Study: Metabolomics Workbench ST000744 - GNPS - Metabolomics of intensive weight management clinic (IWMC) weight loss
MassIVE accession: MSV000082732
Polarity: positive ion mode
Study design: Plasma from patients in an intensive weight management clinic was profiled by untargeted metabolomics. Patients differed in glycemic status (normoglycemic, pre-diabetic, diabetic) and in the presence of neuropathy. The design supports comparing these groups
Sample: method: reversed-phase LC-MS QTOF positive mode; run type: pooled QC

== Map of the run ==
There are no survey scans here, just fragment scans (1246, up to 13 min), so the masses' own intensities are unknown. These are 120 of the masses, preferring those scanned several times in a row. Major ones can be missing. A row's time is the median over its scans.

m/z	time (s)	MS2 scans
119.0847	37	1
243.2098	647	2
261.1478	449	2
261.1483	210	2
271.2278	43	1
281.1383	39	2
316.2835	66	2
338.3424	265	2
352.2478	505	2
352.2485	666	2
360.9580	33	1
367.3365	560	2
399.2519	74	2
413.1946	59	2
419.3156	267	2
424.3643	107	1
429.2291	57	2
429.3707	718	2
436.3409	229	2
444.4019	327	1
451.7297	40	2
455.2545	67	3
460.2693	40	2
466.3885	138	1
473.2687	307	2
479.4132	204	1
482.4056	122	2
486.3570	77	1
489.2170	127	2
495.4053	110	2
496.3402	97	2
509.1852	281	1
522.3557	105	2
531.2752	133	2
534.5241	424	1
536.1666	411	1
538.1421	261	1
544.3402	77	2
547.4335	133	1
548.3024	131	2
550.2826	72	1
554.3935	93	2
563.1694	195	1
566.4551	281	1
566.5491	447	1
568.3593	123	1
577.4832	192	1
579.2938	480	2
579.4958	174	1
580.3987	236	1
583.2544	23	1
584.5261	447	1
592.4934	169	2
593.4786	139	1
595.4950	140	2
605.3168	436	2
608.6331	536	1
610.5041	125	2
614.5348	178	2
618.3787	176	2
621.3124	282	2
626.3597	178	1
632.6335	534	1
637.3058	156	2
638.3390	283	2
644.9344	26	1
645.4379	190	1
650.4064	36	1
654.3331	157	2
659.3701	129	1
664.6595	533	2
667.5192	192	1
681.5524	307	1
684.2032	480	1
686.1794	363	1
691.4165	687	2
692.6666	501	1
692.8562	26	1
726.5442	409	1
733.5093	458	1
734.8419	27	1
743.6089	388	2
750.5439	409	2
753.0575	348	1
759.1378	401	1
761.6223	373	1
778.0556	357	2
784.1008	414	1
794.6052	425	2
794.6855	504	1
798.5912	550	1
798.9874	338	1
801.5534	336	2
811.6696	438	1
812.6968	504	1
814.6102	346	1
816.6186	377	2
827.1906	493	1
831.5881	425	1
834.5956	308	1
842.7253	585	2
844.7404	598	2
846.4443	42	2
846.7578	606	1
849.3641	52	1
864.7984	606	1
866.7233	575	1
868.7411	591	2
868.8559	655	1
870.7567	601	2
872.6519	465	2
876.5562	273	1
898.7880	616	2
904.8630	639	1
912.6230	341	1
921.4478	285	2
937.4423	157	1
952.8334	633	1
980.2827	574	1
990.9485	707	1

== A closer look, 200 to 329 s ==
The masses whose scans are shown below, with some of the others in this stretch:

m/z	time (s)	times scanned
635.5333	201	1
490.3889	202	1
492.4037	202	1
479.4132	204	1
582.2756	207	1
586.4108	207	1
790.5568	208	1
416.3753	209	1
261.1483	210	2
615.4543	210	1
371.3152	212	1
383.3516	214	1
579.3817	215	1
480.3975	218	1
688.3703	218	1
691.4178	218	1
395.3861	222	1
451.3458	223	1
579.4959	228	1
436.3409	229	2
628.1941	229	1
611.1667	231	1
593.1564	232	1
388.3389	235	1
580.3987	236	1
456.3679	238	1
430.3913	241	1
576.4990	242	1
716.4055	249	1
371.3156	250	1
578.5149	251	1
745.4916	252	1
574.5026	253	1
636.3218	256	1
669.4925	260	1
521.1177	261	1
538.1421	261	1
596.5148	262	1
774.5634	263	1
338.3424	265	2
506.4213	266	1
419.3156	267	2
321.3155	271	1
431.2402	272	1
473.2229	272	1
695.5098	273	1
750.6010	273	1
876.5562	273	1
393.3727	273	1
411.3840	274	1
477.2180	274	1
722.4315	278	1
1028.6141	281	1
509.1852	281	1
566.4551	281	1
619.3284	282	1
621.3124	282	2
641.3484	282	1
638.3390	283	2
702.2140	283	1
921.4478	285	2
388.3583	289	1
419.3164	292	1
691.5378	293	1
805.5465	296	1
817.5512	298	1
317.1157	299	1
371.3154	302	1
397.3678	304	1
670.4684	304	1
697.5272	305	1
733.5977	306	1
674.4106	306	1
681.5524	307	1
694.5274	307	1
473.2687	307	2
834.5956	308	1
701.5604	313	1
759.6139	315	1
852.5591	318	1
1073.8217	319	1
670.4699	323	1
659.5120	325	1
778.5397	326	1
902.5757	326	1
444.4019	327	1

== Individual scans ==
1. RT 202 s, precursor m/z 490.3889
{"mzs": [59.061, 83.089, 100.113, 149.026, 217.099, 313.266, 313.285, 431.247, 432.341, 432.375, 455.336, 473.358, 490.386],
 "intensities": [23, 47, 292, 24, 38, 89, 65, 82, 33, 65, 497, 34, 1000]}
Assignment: Tentative composition C30H52NO4+. This scan alone may not settle the call.

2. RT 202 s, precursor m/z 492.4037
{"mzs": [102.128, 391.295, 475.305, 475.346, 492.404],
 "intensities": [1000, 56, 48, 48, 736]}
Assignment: Tentative composition C30H54NO4+. This scan alone may not settle the call.

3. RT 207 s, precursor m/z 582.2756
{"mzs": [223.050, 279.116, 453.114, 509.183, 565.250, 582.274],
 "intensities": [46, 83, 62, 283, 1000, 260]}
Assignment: Tentative composition C29H46NO7P2+.
Assigned peaks:
m/z 582.274 C29H46NO7P2+ precursor
m/z 565.250 C29H43O7P2+ loss of NH3
m/z 509.183 C25H35O7P2+ loss of C4H11N
m/z 279.116 C22H15+

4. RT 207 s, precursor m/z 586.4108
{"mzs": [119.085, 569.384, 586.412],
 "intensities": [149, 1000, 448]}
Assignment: Precursor loses NH3 to 569.384. By mass alone: 119.085 C9H11+. No confident formula. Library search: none.

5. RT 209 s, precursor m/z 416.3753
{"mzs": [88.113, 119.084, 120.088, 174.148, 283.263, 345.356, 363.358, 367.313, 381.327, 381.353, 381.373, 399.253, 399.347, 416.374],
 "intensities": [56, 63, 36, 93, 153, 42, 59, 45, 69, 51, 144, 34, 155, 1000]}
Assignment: Ion formula C24H50NO4+; adduct and structure open.

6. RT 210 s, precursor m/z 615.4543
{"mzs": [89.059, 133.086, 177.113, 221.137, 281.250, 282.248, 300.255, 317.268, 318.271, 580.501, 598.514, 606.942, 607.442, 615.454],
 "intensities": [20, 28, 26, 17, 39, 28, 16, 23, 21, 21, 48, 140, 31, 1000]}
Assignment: By mass alone: 133.086 C6H13O3+, 89.059 C4H9O2+. Commonly read as 133.086 (polyethylene glycol unit), though other structures fit. No confident formula. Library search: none.

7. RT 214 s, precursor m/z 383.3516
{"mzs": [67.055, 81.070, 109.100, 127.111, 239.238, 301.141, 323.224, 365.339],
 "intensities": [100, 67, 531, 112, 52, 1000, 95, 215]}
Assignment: Tentative composition C24H47O3+.

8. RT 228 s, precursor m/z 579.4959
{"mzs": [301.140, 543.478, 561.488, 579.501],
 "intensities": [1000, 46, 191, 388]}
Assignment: Ranked ion formulas (unconfirmed): C31H67N2O7+, score 0.13. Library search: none.

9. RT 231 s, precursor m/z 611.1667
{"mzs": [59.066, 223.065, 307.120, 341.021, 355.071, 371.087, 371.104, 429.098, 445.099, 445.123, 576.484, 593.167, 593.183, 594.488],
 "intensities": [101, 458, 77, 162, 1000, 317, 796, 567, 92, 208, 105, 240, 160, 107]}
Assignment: Likely siloxane background ion. This scan alone may not settle the call.

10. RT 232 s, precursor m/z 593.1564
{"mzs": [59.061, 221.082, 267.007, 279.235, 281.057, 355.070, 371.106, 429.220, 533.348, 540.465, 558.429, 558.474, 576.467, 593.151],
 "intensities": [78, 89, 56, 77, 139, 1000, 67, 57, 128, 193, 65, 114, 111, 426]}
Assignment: Likely siloxane background ion. This scan alone may not settle the call.

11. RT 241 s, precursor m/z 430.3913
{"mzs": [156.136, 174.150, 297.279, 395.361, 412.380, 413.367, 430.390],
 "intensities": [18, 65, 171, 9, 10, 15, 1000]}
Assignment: Ion formula C25H52NO4+; adduct and structure open. Likely class: Fatty Acyls. This scan alone may not settle the call.
Assigned peaks:
m/z 430.390 C25H52NO4+ precursor
m/z 297.279 C19H37O2+

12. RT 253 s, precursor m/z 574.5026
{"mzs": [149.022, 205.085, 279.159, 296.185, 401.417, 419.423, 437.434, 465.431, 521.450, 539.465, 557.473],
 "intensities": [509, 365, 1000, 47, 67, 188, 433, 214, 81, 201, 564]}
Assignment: Precursor loses NH3 to 557.473, H2O + NH3 to 539.465. No confident formula. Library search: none.

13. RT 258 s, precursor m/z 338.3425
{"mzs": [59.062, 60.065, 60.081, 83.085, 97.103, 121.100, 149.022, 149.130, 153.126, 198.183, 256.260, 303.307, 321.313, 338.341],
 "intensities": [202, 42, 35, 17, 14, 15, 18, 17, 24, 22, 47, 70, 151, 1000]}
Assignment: Ion formula C22H44NO+; adduct and structure open. This scan alone may not settle the call.

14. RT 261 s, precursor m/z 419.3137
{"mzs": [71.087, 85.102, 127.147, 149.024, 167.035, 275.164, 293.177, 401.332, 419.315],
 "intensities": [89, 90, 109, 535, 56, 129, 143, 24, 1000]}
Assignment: By mass alone: 127.147 C9H19+. No confident formula. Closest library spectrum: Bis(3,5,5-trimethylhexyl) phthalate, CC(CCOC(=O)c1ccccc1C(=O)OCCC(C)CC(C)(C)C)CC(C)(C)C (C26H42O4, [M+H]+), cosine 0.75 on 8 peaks; too weak to name it.

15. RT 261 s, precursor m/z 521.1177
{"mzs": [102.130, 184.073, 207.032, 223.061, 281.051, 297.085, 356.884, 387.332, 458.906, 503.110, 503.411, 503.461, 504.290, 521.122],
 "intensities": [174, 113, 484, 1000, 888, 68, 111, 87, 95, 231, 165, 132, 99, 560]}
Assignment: Likely siloxane background ion.

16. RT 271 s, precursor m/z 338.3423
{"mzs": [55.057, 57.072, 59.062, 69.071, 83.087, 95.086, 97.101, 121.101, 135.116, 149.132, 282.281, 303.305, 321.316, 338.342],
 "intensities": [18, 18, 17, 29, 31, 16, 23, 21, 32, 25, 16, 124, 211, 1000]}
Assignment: Ion formula C22H44NO+; adduct and structure open.
Assigned peaks:
m/z 338.342 C22H44NO+ precursor
m/z 321.316 C22H41O+ loss of NH3
m/z 303.305 C22H39+ loss of H2O + NH3
m/z 149.132 C11H17+
m/z 135.116 C10H15+
m/z 121.101 C9H13+
m/z 97.101 C7H13+
m/z 95.086 C7H11+

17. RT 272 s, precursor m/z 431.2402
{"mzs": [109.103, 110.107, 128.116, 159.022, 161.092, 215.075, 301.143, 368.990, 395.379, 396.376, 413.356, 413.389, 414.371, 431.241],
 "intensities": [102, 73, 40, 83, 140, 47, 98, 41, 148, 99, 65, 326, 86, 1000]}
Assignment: No confident formula. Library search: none.

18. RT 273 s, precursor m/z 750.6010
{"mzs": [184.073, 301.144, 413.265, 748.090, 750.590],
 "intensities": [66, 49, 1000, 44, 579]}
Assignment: Ranked ion formulas (unconfirmed): C41H85NO8P+, score 0.67. If right, neutral C41H84NO8P, [M+H]+. Assuming C41H85NO8P+: peaks explained: 413.265 C19H42O7P+, 184.073 C5H15NO4P+. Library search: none.

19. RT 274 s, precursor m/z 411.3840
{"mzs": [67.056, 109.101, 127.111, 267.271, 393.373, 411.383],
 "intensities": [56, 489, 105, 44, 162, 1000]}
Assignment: Ion formula C26H51O3+; adduct and structure open.
Assigned peaks:
m/z 411.383 C26H51O3+ precursor
m/z 393.373 C26H49O2+ loss of H2O
m/z 127.111 C8H15O+
m/z 109.101 C8H13+

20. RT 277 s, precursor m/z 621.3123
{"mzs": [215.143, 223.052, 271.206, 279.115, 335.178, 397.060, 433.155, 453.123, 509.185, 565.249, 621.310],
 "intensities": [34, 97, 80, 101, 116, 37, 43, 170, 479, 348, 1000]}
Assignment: C33H51O7P2+; most likely C33H50O7P2 as [M+H]+. No structure assigned.
Assigned peaks:
m/z 621.310 C33H51O7P2+ precursor
m/z 565.249 C29H43O7P2+ loss of C4H8
m/z 509.185 C25H35O7P2+
m/z 453.123 C21H27O7P2+
m/z 433.155 C19H31O7P2+
m/z 397.060 C17H19O7P2+
m/z 271.206 C19H27O+
m/z 223.052 C11H12O3P+
m/z 215.143 C15H19O+

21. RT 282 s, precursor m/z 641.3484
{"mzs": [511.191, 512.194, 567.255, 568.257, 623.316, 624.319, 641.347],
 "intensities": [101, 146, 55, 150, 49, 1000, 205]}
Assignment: Precursor loses NH3 to 624.319. Ranked ion formulas (unconfirmed): C28H53N2O14+, score 0.22. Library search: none.

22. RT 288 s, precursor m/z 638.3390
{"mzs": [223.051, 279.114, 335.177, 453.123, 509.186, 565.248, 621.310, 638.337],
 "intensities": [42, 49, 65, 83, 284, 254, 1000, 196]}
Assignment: Comes out with scan 20, and together they fit one molecule, C33H50O7P2, as [M+H]+ there and [M+NH4]+ here. The ion is then C33H54NO7P2+.
Structure candidates for C33H50O7P2 [M+NH4]+, most likely first:
CC(C)(C)c1ccc(OP2OCC3(CO2)COP(=O)(Oc2ccc(C(C)(C)C)cc2C(C)(C)C)OC3)c(C(C)(C)C)c1, p=0.39
something else, p=0.61
Assigned peaks:
m/z 638.337 C33H54NO7P2+ precursor
m/z 621.310 C33H51O7P2+ loss of NH3
m/z 565.248 C29H43O7P2+ loss of C4H11N
m/z 509.186 C25H35O7P2+
m/z 453.123 C21H27O7P2+
m/z 223.051 C11H12O3P+

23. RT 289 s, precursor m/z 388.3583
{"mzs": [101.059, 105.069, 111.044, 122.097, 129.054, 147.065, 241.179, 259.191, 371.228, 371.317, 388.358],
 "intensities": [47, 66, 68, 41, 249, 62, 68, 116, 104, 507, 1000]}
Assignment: By mass alone: 122.097 C8H12N+, 111.044 C6H7O2+. No confident formula. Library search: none.

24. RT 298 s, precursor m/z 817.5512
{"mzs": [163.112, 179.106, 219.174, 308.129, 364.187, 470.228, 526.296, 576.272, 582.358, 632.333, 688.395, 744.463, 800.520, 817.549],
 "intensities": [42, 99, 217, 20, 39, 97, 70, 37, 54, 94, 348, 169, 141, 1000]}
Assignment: Precursor loses NH3 to 800.520. By mass alone: 163.112 C11H15O+. No confident formula. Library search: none.

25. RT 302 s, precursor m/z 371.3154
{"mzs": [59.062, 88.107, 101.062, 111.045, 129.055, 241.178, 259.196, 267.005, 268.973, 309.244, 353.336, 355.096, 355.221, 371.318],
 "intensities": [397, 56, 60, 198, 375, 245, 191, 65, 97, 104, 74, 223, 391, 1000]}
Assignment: By mass alone: 129.055 C6H9O3+. No confident formula. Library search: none.

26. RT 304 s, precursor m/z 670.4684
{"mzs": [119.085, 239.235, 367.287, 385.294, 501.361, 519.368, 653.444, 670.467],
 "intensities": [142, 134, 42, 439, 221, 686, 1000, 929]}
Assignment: Tentative composition C40H64NO7+.
Assigned peaks:
m/z 670.467 C40H64NO7+ precursor
m/z 519.368 C31H51O6+
m/z 385.294 C22H41O5+
m/z 239.235 C16H31O+
m/z 119.085 C9H11+

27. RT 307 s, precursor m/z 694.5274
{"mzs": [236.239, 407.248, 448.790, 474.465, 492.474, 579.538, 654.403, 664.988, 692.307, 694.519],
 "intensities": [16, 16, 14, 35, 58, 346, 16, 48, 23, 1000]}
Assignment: Likely inorganic or metal-containing ion.

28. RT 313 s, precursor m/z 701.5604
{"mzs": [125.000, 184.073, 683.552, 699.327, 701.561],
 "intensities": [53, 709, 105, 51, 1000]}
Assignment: sphingomyelin; SM 34:2;O2; C39H77N2O6P; [M+H]+.
Assigned peaks:
m/z 701.561 C39H78N2O6P+ precursor
m/z 184.073 C5H15NO4P+
m/z 125.000 C2H6O4P+

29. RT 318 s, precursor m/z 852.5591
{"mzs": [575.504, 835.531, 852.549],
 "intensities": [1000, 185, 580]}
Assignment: Level 3: PI 34:2 | C43H79O13P | [M+NH4]+.
Assigned peaks:
m/z 852.549 C43H83NO13P+ precursor
m/z 835.531 C43H80O13P+ loss of NH3
m/z 575.504 C37H67O4+

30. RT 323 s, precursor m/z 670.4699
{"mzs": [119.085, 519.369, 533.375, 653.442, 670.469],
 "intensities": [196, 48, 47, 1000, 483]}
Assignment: C40H64NO7+; most likely C40H60O7 as [M+NH4]+. No structure assigned.
Assigned peaks:
m/z 670.469 C40H64NO7+ precursor
m/z 653.442 C40H61O7+ loss of NH3
m/z 119.085 C9H11+

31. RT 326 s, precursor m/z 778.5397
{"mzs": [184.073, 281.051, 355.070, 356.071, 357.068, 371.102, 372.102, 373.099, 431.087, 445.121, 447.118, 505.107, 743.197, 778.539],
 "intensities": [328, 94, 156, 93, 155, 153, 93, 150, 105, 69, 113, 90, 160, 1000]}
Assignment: Fragments are those of a phosphatidylcholine. Mass fits PC 36:6, C44H76NO8P, as [M+H]+. Only the total of carbons and double bonds is known.
Assigned peaks:
m/z 778.539 C44H77NO8P+ precursor
m/z 371.102 C20H20O5P+
m/z 184.073 C5H15NO4P+

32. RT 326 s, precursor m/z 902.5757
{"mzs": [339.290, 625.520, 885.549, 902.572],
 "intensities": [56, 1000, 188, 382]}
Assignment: Ion formula C47H85NO13P+; adduct and structure open.
Assigned peaks:
m/z 902.572 C47H85NO13P+ precursor
m/z 885.549 C47H82O13P+ loss of NH3
m/z 339.290 C21H39O3+

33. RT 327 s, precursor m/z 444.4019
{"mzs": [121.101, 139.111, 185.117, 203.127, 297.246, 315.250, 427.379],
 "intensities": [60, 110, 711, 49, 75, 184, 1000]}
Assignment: C26H54NO4+; most likely C26H50O4 as [M+NH4]+. No structure assigned.
Assigned peaks:
m/z 427.379 C26H51O4+ loss of NH3
m/z 203.127 C10H19O4+
m/z 185.117 C10H17O3+
m/z 139.111 C9H15O+
m/z 121.101 C9H13+

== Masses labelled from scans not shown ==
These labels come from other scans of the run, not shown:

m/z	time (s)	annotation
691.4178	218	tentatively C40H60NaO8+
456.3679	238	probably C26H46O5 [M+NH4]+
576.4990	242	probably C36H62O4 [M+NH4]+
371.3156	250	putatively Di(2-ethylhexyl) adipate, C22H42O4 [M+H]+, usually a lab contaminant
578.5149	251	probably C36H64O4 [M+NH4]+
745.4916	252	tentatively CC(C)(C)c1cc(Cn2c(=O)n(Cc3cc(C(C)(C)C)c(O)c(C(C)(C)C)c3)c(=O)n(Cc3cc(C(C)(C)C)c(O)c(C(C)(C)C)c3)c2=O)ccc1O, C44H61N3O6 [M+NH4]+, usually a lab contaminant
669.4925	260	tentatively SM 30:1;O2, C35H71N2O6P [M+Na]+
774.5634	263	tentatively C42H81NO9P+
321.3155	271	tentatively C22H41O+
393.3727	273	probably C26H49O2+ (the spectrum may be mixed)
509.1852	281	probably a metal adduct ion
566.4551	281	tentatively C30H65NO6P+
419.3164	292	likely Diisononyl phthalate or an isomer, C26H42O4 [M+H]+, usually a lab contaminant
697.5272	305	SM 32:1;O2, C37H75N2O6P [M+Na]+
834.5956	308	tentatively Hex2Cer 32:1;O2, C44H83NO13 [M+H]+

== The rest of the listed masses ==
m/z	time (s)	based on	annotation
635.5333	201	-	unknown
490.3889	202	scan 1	tentatively C30H52NO4+
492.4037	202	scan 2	tentatively C30H54NO4+
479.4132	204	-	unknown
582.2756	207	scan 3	tentatively C29H46NO7P2+
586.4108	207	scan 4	unknown
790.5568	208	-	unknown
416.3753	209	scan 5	probably C24H50NO4+
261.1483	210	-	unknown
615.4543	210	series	probably a PEG-type polymer or detergent, one of a series 44.026 Da apart in neutral mass
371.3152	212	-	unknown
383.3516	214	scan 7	tentatively C24H47O3+
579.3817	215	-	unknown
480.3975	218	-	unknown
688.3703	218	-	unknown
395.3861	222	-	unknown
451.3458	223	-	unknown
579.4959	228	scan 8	unknown
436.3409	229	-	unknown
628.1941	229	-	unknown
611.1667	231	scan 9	probably a siloxane background ion
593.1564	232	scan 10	probably a siloxane background ion
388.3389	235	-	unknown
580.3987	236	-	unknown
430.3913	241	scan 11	probably C25H52NO4+
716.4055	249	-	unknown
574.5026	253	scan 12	unknown
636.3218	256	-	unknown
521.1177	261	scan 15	probably a siloxane background ion
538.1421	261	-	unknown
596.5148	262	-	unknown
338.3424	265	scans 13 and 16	probably C22H44NO+
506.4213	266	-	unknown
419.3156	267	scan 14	unknown
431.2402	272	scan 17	unknown
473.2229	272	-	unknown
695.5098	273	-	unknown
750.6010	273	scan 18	unknown
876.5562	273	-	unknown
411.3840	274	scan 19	C26H51O3+
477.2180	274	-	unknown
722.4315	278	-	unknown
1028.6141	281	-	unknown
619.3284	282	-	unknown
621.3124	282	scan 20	probably C33H50O7P2 [M+H]+
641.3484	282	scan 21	unknown
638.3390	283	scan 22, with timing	probably [M+NH4]+ of the molecule that gives 621.3124 (C33H50O7P2)
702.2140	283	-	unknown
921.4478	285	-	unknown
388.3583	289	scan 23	unknown
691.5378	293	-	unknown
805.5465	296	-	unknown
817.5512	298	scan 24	unknown
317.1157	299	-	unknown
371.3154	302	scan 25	unknown
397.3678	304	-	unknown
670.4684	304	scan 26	tentatively C40H64NO7+
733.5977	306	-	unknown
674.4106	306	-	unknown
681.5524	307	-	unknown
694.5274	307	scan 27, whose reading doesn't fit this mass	unknown
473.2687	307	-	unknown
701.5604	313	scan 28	SM 34:2;O2, C39H77N2O6P [M+H]+
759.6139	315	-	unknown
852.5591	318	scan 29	PI 34:2, C43H79O13P [M+NH4]+
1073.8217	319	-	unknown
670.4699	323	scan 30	probably C40H60O7 [M+NH4]+
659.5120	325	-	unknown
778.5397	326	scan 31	PC 36:6, C44H76NO8P [M+H]+
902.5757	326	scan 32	C47H85NO13P+
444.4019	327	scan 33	probably C26H50O4 [M+NH4]+

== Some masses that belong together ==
- At 282 s, 2 masses probably come from one molecule, C33H50O7P2: 621.3124 [M+H]+ and 638.3390 [M+NH4]+.